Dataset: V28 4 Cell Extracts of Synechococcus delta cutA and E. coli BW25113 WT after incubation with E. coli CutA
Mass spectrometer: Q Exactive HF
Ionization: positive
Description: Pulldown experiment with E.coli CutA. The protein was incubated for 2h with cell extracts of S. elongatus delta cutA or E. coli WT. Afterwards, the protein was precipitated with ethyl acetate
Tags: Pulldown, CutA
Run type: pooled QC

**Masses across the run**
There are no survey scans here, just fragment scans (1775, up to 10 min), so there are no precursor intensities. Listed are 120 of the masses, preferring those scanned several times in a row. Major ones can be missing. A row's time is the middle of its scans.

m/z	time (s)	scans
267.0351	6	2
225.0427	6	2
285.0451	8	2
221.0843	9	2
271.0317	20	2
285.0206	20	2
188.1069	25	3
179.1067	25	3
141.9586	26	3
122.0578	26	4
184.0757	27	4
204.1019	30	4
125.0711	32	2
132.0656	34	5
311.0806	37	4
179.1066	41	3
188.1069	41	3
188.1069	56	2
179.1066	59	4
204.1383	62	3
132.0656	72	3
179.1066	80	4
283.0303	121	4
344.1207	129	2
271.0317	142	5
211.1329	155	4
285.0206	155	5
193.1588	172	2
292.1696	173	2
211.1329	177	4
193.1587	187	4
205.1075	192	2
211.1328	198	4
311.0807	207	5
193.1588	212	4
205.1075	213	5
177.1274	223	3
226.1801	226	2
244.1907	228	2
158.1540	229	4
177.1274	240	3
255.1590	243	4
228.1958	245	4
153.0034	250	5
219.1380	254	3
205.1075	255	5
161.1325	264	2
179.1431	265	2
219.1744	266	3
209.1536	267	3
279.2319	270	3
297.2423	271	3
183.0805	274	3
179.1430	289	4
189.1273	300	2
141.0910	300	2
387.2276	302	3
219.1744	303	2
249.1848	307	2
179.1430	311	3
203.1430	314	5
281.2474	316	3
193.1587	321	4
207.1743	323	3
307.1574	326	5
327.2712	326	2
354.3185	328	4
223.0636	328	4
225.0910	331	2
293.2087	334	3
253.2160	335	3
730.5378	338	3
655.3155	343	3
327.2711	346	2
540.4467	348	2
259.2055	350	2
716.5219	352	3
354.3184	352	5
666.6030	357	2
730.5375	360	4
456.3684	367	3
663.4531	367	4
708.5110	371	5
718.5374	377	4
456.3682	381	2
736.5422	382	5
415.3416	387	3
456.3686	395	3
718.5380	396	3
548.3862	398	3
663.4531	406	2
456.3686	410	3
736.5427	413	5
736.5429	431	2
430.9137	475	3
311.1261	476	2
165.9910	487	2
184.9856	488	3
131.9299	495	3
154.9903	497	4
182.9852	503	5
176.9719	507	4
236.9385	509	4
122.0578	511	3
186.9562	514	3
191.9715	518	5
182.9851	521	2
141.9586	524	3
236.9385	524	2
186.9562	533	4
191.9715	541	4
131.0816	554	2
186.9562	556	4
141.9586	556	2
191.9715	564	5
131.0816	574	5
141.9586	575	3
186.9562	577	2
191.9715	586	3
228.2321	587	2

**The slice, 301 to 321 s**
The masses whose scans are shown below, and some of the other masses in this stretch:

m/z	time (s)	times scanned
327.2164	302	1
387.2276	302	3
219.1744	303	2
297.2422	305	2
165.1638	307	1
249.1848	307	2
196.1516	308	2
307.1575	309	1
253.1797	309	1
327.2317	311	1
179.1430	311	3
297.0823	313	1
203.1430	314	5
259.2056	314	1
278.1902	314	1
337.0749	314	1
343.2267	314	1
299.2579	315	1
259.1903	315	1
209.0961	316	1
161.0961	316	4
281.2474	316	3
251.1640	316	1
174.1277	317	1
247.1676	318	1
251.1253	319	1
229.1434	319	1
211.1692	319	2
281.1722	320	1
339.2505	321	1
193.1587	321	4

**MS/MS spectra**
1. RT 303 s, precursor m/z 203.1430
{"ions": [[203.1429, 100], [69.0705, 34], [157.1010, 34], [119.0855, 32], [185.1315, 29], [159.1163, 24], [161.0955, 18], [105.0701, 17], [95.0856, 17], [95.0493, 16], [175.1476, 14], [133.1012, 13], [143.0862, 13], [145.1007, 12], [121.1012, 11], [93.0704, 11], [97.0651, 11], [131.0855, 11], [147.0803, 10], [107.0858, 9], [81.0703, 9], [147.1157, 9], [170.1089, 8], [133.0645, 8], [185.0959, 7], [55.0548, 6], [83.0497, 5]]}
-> The ion is C14H19O+. Estimated probability 1.00.
Peaks: 55.0548 C4H7+ | 69.0705 C5H9+ | 81.0703 C6H9+ | 83.0497 C5H7O+ | 93.0704 C7H9+ | 95.0493 C6H7O+ | 95.0856 C7H11+ | 97.0651 C6H9O+ | 105.0701 C8H9+ loss of C6H10O | 107.0858 C8H11+ loss of C6H8O | 119.0855 C9H11+ loss of C5H8O | 121.1012 C9H13+ loss of C5H6O | 131.0855 C10H11+ loss of C4H8O | 133.0645 C9H9O+ loss of C5H10 | 133.1012 C10H13+ loss of C4H6O | 143.0862 C11H11+ loss of C3H8O | 145.1007 C11H13+ loss of C3H6O | 147.0803 C10H11O+ loss of C4H8 | 157.1010 C12H13+ loss of C2H6O | 159.1163 C12H15+ loss of C2H4O | 161.0955 C11H13O+ loss of C3H6 | 170.1089 C13H14+• | 175.1476 C13H19+ loss of CO | 203.1429 C14H19O+ (precursor)

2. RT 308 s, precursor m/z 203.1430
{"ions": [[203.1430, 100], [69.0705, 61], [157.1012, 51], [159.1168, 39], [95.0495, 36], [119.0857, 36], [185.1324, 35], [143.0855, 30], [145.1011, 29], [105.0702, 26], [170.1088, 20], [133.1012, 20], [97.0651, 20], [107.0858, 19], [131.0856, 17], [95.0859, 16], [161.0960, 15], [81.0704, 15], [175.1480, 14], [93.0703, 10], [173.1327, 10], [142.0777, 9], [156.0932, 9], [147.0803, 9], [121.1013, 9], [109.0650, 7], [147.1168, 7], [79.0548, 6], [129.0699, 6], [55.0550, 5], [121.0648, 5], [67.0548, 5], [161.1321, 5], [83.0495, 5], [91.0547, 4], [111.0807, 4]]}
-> The ion is C14H19O+. Estimated probability 1.00.
Peaks: 55.0550 C4H7+ | 67.0548 C5H7+ | 69.0705 C5H9+ | 79.0548 C6H7+ | 81.0704 C6H9+ | 83.0495 C5H7O+ | 91.0547 C7H7+ | 93.0703 C7H9+ | 95.0495 C6H7O+ | 95.0859 C7H11+ | 97.0651 C6H9O+ | 105.0702 C8H9+ loss of C6H10O | 107.0858 C8H11+ loss of C6H8O | 109.0650 C7H9O+ loss of C7H10 | 111.0807 C7H11O+ loss of C7H8 | 119.0857 C9H11+ loss of C5H8O | 121.0648 C8H9O+ loss of C6H10 | 121.1013 C9H13+ loss of C5H6O | 129.0699 C10H9+ loss of C4H10O | 131.0856 C10H11+ loss of C4H8O | 133.1012 C10H13+ loss of C4H6O | 142.0777 C11H10+• | 143.0855 C11H11+ loss of C3H8O | 145.1011 C11H13+ loss of C3H6O | 147.0803 C10H11O+ loss of C4H8 | 147.1168 C11H15+ loss of C3H4O | 156.0932 C12H12+• | 157.1012 C12H13+ loss of C2H6O | 159.1168 C12H15+ loss of C2H4O | 161.0960 C11H13O+ loss of C3H6 | 161.1321 C12H17+ loss of C2H2O | 170.1088 C13H14+• | 173.1327 C13H17+ loss of CH2O | 175.1480 C13H19+ loss of CO | 185.1324 C14H17+ loss of H2O | 203.1430 C14H19O+ (precursor)

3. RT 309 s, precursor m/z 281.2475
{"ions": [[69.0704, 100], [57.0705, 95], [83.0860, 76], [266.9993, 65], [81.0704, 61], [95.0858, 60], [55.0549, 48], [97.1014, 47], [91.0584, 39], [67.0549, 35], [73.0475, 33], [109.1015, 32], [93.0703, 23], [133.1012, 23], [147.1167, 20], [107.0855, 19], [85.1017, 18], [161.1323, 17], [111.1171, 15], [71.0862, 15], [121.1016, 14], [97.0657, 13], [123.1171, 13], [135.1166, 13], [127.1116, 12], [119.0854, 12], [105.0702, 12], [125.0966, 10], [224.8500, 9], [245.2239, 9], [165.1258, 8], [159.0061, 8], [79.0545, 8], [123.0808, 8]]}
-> The ion is C18H33O2+. Estimated probability 1.00.
Peaks: 55.0549 C4H7+ | 57.0705 C4H9+ | 67.0549 C5H7+ | 69.0704 C5H9+ | 71.0862 C5H11+ | 79.0545 C6H7+ | 81.0704 C6H9+ | 83.0860 C6H11+ | 85.1017 C6H13+ | 93.0703 C7H9+ | 95.0858 C7H11+ | 97.0657 C6H9O+ | 97.1014 C7H13+ | 105.0702 C8H9+ | 107.0855 C8H11+ | 109.1015 C8H13+ | 111.1171 C8H15+ | 119.0854 C9H11+ | 121.1016 C9H13+ | 123.0808 C8H11O+ | 123.1171 C9H15+ | 125.0966 C8H13O+ | 127.1116 C8H15O+ | 133.1012 C10H13+ | 135.1166 C10H15+ | 147.1167 C11H15+

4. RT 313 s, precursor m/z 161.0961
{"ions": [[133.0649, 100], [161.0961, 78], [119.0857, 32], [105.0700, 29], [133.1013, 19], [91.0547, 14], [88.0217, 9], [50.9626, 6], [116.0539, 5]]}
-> The ion is C11H13O+. Estimated probability 1.00.
Peaks: 91.0547 C7H7+ loss of C4H6O | 105.0700 C8H9+ loss of C3H4O | 119.0857 C9H11+ loss of C2H2O | 133.0649 C9H9O+ loss of C2H4 | 133.1013 C10H13+ loss of CO | 161.0961 C11H13O+ (precursor)

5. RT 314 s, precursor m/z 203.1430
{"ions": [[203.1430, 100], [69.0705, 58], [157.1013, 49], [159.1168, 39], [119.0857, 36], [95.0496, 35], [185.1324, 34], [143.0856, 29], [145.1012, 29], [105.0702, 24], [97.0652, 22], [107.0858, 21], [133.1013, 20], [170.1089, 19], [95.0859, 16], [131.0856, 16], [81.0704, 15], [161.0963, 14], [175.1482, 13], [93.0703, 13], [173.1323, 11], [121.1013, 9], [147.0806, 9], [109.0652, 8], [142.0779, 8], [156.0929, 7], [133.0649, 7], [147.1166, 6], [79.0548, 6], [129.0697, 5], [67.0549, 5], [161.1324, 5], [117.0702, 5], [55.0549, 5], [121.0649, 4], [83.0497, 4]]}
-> The ion is C14H19O+. Estimated probability 1.00.
Peaks: 55.0549 C4H7+ | 67.0549 C5H7+ | 69.0705 C5H9+ | 79.0548 C6H7+ | 81.0704 C6H9+ | 83.0497 C5H7O+ | 93.0703 C7H9+ | 95.0496 C6H7O+ | 95.0859 C7H11+ | 97.0652 C6H9O+ | 105.0702 C8H9+ loss of C6H10O | 107.0858 C8H11+ loss of C6H8O | 109.0652 C7H9O+ loss of C7H10 | 117.0702 C9H9+ loss of C5H10O | 119.0857 C9H11+ loss of C5H8O | 121.0649 C8H9O+ loss of C6H10 | 121.1013 C9H13+ loss of C5H6O | 129.0697 C10H9+ loss of C4H10O | 131.0856 C10H11+ loss of C4H8O | 133.0649 C9H9O+ loss of C5H10 | 133.1013 C10H13+ loss of C4H6O | 142.0779 C11H10+• | 143.0856 C11H11+ loss of C3H8O | 145.1012 C11H13+ loss of C3H6O | 147.0806 C10H11O+ loss of C4H8 | 147.1166 C11H15+ loss of C3H4O | 156.0929 C12H12+• | 157.1013 C12H13+ loss of C2H6O | 159.1168 C12H15+ loss of C2H4O | 161.0963 C11H13O+ loss of C3H6 | 161.1324 C12H17+ loss of C2H2O | 170.1089 C13H14+• | 173.1323 C13H17+ loss of CH2O | 175.1482 C13H19+ loss of CO | 185.1324 C14H17+ loss of H2O | 203.1430 C14H19O+ (precursor)

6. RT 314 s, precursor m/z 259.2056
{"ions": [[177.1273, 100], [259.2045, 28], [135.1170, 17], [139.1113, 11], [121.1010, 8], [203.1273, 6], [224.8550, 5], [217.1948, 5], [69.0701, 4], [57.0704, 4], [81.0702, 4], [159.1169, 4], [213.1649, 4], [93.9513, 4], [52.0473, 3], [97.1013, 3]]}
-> The ion is C18H27O+. Estimated probability 0.97.
Peaks: 57.0704 C4H9+ | 69.0701 C5H9+ | 81.0702 C6H9+ | 121.1010 C9H13+ | 135.1170 C10H15+ | 139.1113 C9H15O+ | 159.1169 C12H15+ | 177.1273 C12H17O+ loss of C6H10 | 217.1948 C16H25+ loss of C2H2O | 259.2045 C18H27O+ (precursor)

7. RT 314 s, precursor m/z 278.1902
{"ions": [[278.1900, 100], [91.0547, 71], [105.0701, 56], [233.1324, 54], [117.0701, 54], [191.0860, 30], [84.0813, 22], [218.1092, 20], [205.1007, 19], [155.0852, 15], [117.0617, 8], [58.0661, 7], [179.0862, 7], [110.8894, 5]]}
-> The ion is C20H24N+. Estimated probability 1.00.
Peaks: 58.0661 C3H8N+ | 84.0813 C5H10N+ | 91.0547 C7H7+ | 105.0701 C8H9+ | 117.0701 C9H9+ | 155.0852 C12H11+ | 179.0862 C14H11+ loss of C6H13N | 191.0860 C15H11+ loss of C5H13N | 205.1007 C16H13+ loss of C4H11N | 218.1092 C17H14+• | 233.1324 C18H17+ loss of C2H7N | 278.1900 C20H24N+ (precursor)

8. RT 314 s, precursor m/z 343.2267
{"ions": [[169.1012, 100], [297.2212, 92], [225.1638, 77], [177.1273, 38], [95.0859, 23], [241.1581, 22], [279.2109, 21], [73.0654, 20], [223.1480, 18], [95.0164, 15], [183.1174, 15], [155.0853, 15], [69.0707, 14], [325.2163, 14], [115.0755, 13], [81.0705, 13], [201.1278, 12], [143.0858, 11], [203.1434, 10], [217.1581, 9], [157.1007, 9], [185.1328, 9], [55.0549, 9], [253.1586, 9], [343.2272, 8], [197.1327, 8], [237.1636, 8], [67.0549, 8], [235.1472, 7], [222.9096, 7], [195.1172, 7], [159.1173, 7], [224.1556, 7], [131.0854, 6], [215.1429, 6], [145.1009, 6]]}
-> The ion is C22H31O3+. Estimated probability 1.00.
Peaks: 55.0549 C4H7+ | 67.0549 C5H7+ | 69.0707 C5H9+ | 73.0654 C4H9O+ | 81.0705 C6H9+ | 95.0859 C7H11+ | 115.0755 C6H11O2+ | 131.0854 C10H11+ | 143.0858 C11H11+ | 145.1009 C11H13+ | 155.0853 C12H11+ | 157.1007 C12H13+ | 159.1173 C12H15+ | 169.1012 C13H13+ | 177.1273 C12H17O+ | 183.1174 C14H15+ | 185.1328 C14H17+ | 195.1172 C15H15+ | 197.1327 C15H17+ | 201.1278 C14H17O+ | 203.1434 C14H19O+ | 215.1429 C15H19O+ | 223.1480 C17H19+ | 225.1638 C17H21+ | 237.1636 C18H21+ | 253.1586 C18H21O+ loss of C4H10O2 | 279.2109 C21H27+ loss of CH2O2 + H2O | 297.2212 C21H29O+ loss of CH2O2 | 325.2163 C22H29O2+ loss of H2O | 343.2272 C22H31O3+ (precursor)

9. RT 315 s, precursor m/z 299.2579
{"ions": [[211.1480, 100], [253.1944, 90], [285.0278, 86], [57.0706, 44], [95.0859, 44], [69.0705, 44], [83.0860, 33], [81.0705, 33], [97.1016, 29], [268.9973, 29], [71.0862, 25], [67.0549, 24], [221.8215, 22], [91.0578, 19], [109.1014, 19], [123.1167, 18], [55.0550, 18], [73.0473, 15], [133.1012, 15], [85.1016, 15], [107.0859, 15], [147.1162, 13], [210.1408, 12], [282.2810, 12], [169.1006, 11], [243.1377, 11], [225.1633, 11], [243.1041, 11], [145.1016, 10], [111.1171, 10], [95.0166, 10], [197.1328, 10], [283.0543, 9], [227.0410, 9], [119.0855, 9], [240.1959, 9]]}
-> The ion is C18H35O3+.

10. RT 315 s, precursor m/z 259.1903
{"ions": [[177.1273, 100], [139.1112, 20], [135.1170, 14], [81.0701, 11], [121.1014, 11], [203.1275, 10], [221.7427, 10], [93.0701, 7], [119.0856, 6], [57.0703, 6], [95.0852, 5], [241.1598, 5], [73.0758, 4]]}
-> Likely formula C14H26O4 ([M+H]+, ion C14H27O4+). Estimated probability 0.99. Likely class: Fatty Acyls.
Peaks: 57.0703 C4H9+ | 81.0701 C6H9+ | 93.0701 C7H9+ | 95.0852 C7H11+ | 119.0856 C9H11+ | 121.1014 C9H13+ | 135.1170 C10H15+ | 139.1112 C9H15O+ | 177.1273 C12H17O+ | 203.1275 C10H19O4+ loss of C4H8
Ranked candidates for C14H26O4 [M+H]+: 10-(2-methylpropoxy)-10-oxodecanoic acid, CC(C)COC(=O)CCCCCCCCC(=O)O (in silico) 0.06 | Tetradecanedioic acid, O=C(O)CCCCCCCCCCCCC(=O)O 0.05 | O=C(O)CCCCCCCCC(=O)CCCCO (in silico) 0.03 | none of these 0.86

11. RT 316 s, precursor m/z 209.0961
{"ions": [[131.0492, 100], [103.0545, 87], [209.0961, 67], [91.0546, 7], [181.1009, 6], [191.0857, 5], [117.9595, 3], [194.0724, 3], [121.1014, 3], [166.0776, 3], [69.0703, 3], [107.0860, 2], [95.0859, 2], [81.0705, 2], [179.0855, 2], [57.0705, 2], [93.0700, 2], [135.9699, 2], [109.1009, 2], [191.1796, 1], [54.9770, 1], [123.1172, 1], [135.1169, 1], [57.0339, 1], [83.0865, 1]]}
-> Likely formula C15H12O ([M+H]+, ion C15H13O+). Estimated probability 0.96.
Peaks: 91.0546 C7H7+ | 103.0545 C8H7+ | 131.0492 C9H7O+ loss of C6H6 | 181.1009 C14H13+ loss of CO | 191.0857 C15H11+ loss of H2O | 209.0961 C15H13O+ (precursor)
Ranked candidates for C15H12O [M+H]+: Chalcone, O=C(C=Cc1ccccc1)c1ccccc1 0.09 | 3,3-diphenylprop-1-en-1-one, O=C=CC(c1ccccc1)c1ccccc1 0.08 | none of these 0.83

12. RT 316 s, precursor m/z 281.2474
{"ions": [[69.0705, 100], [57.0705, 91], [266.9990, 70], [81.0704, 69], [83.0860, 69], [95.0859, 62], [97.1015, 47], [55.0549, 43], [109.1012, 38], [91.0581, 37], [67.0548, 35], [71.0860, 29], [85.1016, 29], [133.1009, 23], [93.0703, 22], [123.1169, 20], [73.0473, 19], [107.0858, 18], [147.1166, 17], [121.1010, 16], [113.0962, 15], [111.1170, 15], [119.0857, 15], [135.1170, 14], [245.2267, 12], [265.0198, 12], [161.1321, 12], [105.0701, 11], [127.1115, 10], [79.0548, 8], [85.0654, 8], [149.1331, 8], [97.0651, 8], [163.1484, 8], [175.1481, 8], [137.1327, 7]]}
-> The ion is C18H33O2+. Estimated probability 1.00.
Peaks: 55.0549 C4H7+ | 57.0705 C4H9+ | 67.0548 C5H7+ | 69.0705 C5H9+ | 71.0860 C5H11+ | 79.0548 C6H7+ | 81.0704 C6H9+ | 83.0860 C6H11+ | 85.0654 C5H9O+ | 85.1016 C6H13+ | 93.0703 C7H9+ | 95.0859 C7H11+ | 97.0651 C6H9O+ | 97.1015 C7H13+ | 105.0701 C8H9+ | 107.0858 C8H11+ | 109.1012 C8H13+ | 111.1170 C8H15+ | 113.0962 C7H13O+ | 119.0857 C9H11+ | 121.1010 C9H13+ | 123.1169 C9H15+ | 127.1115 C8H15O+ | 133.1009 C10H13+ | 135.1170 C10H15+ | 137.1327 C10H17+ | 147.1166 C11H15+ | 149.1331 C11H17+ | 163.1484 C12H19+ | 245.2267 C18H29+ loss of 2 H2O

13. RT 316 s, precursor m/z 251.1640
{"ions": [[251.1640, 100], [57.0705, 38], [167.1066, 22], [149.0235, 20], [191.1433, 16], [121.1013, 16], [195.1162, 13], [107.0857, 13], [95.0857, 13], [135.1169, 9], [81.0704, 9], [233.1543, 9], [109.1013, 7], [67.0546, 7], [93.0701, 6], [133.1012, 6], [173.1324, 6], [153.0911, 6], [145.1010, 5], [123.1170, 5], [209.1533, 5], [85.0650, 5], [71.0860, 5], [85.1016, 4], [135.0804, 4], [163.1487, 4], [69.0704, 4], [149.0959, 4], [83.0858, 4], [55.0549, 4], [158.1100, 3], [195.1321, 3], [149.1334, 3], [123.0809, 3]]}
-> Likely formula C15H22O3 ([M+H]+, ion C15H23O3+). Estimated probability 0.74.
Peaks: 55.0549 C4H7+ | 57.0705 C4H9+ | 67.0546 C5H7+ | 69.0704 C5H9+ | 71.0860 C5H11+ | 81.0704 C6H9+ | 83.0858 C6H11+ | 85.0650 C5H9O+ | 85.1016 C6H13+ | 93.0701 C7H9+ | 95.0857 C7H11+ | 107.0857 C8H11+ | 109.1013 C8H13+ | 121.1013 C9H13+ | 123.0809 C8H11O+ | 123.1170 C9H15+ | 133.1012 C10H13+ | 135.0804 C9H11O+ | 135.1169 C10H15+ | 145.1010 C11H13+ | 149.0959 C10H13O+ | 149.1334 C11H17+ | 153.0911 C9H13O2+ loss of C6H10O | 163.1487 C12H19+ loss of C3H4O3 | 167.1066 C10H15O2+ loss of C5H8O | 173.1324 C13H17+ loss of C2H6O3 | 191.1433 C13H19O+ loss of C2H4O2 | 209.1533 C13H21O2+ loss of C2H2O | 233.1543 C15H21O2+ loss of H2O | 251.1640 C15H23O3+ (precursor)

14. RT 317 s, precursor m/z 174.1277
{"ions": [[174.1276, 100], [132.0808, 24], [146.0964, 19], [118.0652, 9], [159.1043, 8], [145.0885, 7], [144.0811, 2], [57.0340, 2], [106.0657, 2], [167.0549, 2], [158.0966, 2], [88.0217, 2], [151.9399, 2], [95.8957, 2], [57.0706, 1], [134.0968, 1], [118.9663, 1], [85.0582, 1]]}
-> Likely 2,2,4-Trimethyl-1,2-dihydroquinoline, CC1=CC(C)(C)Nc2ccccc21 or a close isomer (C12H15N, [M+H]+). Estimated probability 0.70.
Peaks: 57.0706 C4H9+ | 106.0657 C7H8N+ loss of C5H8 | 118.0652 C8H8N+ loss of C4H8 | 132.0808 C9H10N+ loss of C3H6 | 134.0968 C9H12N+ loss of C3H4 | 144.0811 C10H10N+ loss of C2H6 | 145.0885 C10H11N+• | 146.0964 C10H12N+ loss of C2H4 | 158.0966 C11H12N+ loss of CH4 | 159.1043 C11H13N+• | 174.1276 C12H16N+ (precursor)
Ranked candidates for C12H15N [M+H]+: 2,2,4-Trimethyl-1,2-dihydroquinoline, CC1=CC(C)(C)Nc2ccccc21 0.42 | none of these 0.58

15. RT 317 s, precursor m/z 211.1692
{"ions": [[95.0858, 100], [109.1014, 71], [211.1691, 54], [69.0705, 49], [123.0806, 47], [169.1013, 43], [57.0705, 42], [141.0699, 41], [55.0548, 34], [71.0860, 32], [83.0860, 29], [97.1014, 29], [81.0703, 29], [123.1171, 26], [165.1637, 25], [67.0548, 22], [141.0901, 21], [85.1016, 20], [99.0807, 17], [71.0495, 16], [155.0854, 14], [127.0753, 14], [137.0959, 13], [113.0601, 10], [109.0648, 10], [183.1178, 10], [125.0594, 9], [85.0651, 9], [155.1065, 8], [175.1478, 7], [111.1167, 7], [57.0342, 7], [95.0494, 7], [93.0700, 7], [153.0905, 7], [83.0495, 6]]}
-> Likely formula C13H22O2 ([M+H]+, ion C13H23O2+). Estimated probability 0.85.
Peaks: 55.0548 C4H7+ | 57.0342 C3H5O+ | 57.0705 C4H9+ | 67.0548 C5H7+ | 69.0705 C5H9+ | 71.0495 C4H7O+ | 71.0860 C5H11+ | 81.0703 C6H9+ | 83.0495 C5H7O+ | 83.0860 C6H11+ | 85.0651 C5H9O+ | 85.1016 C6H13+ | 93.0700 C7H9+ | 95.0494 C6H7O+ | 95.0858 C7H11+ | 97.1014 C7H13+ | 99.0807 C6H11O+ | 109.0648 C7H9O+ | 109.1014 C8H13+ | 111.1167 C8H15+ | 113.0601 C6H9O2+ loss of C7H14 | 123.0806 C8H11O+ loss of C5H12O | 123.1171 C9H15+ loss of C4H8O2 | 125.0594 C7H9O2+ loss of C6H14 | 127.0753 C7H11O2+ loss of C6H12 | 137.0959 C9H13O+ loss of C4H10O | 153.0905 C9H13O2+ loss of C4H10 | 155.1065 C9H15O2+ loss of C4H8 | 165.1637 C12H21+ loss of CH2O2 | 175.1478 C13H19+ loss of 2 H2O | 211.1691 C13H23O2+ (precursor)

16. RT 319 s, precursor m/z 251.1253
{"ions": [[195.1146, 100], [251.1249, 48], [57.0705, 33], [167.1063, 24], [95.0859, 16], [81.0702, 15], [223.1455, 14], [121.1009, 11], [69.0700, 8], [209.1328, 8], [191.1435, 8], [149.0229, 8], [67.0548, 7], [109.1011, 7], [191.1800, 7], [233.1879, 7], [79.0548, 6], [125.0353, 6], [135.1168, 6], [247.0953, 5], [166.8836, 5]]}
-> The ion is C12H20NaO4+. Another ion of the same compound would help confirm this.

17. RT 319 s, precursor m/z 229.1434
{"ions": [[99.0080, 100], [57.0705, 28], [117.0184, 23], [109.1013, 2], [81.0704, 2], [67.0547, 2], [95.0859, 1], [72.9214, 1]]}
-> Likely formula C12H20O4 ([M+H]+, ion C12H21O4+). Estimated probability 0.99.
Peaks: 57.0705 C4H9+ | 99.0080 C4H3O3+ | 117.0184 C4H5O4+

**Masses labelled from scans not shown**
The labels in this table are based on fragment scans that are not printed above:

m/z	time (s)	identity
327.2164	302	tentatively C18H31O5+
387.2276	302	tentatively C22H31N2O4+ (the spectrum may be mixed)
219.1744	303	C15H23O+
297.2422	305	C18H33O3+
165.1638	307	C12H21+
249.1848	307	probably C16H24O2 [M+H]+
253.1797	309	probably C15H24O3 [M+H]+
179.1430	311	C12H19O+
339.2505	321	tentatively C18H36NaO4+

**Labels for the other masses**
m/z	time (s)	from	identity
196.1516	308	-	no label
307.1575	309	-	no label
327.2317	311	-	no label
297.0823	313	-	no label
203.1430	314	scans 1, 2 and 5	C14H19O+
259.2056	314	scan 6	C18H27O+
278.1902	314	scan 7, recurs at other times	C20H24N+ (perhaps background, or a peak's tail)
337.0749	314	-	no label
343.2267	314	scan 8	C22H31O3+
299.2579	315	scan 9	probably C18H35O3+
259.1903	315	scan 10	probably C14H26O4 [M+H]+
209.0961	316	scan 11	probably C15H12O [M+H]+
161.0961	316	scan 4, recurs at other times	C11H13O+ (perhaps background, or a peak's tail)
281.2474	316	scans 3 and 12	C18H33O2+
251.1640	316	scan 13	probably C15H22O3 [M+H]+
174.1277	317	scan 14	likely 2,2,4-Trimethyl-1,2-dihydroquinoline or an isomer, C12H15N [M+H]+, usually a lab contaminant
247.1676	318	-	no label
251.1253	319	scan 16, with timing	probably [M+Na]+ of the molecule that gives 229.1434 (C12H20O4)
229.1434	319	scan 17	probably C12H20O4 [M+H]+
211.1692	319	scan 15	probably C13H22O2 [M+H]+
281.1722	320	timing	probably [M+Na]+ of the molecule that gives 259.1903 (C14H26O4)
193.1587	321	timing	probably [M+H-H2O]+ of the molecule that gives 211.1692 (C13H22O2)

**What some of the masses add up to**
- At 315 s, 2 masses probably come from one molecule, C14H26O4: 259.1903 [M+H]+ and 281.1722 [M+Na]+.
- At 319 s, 2 masses probably come from one molecule, C12H20O4: 229.1434 [M+H]+ and 251.1253 [M+Na]+.
- At 319 s, 2 masses probably come from one molecule, C13H22O2: 211.1692 [M+H]+ and 193.1587 [M+H-H2O]+.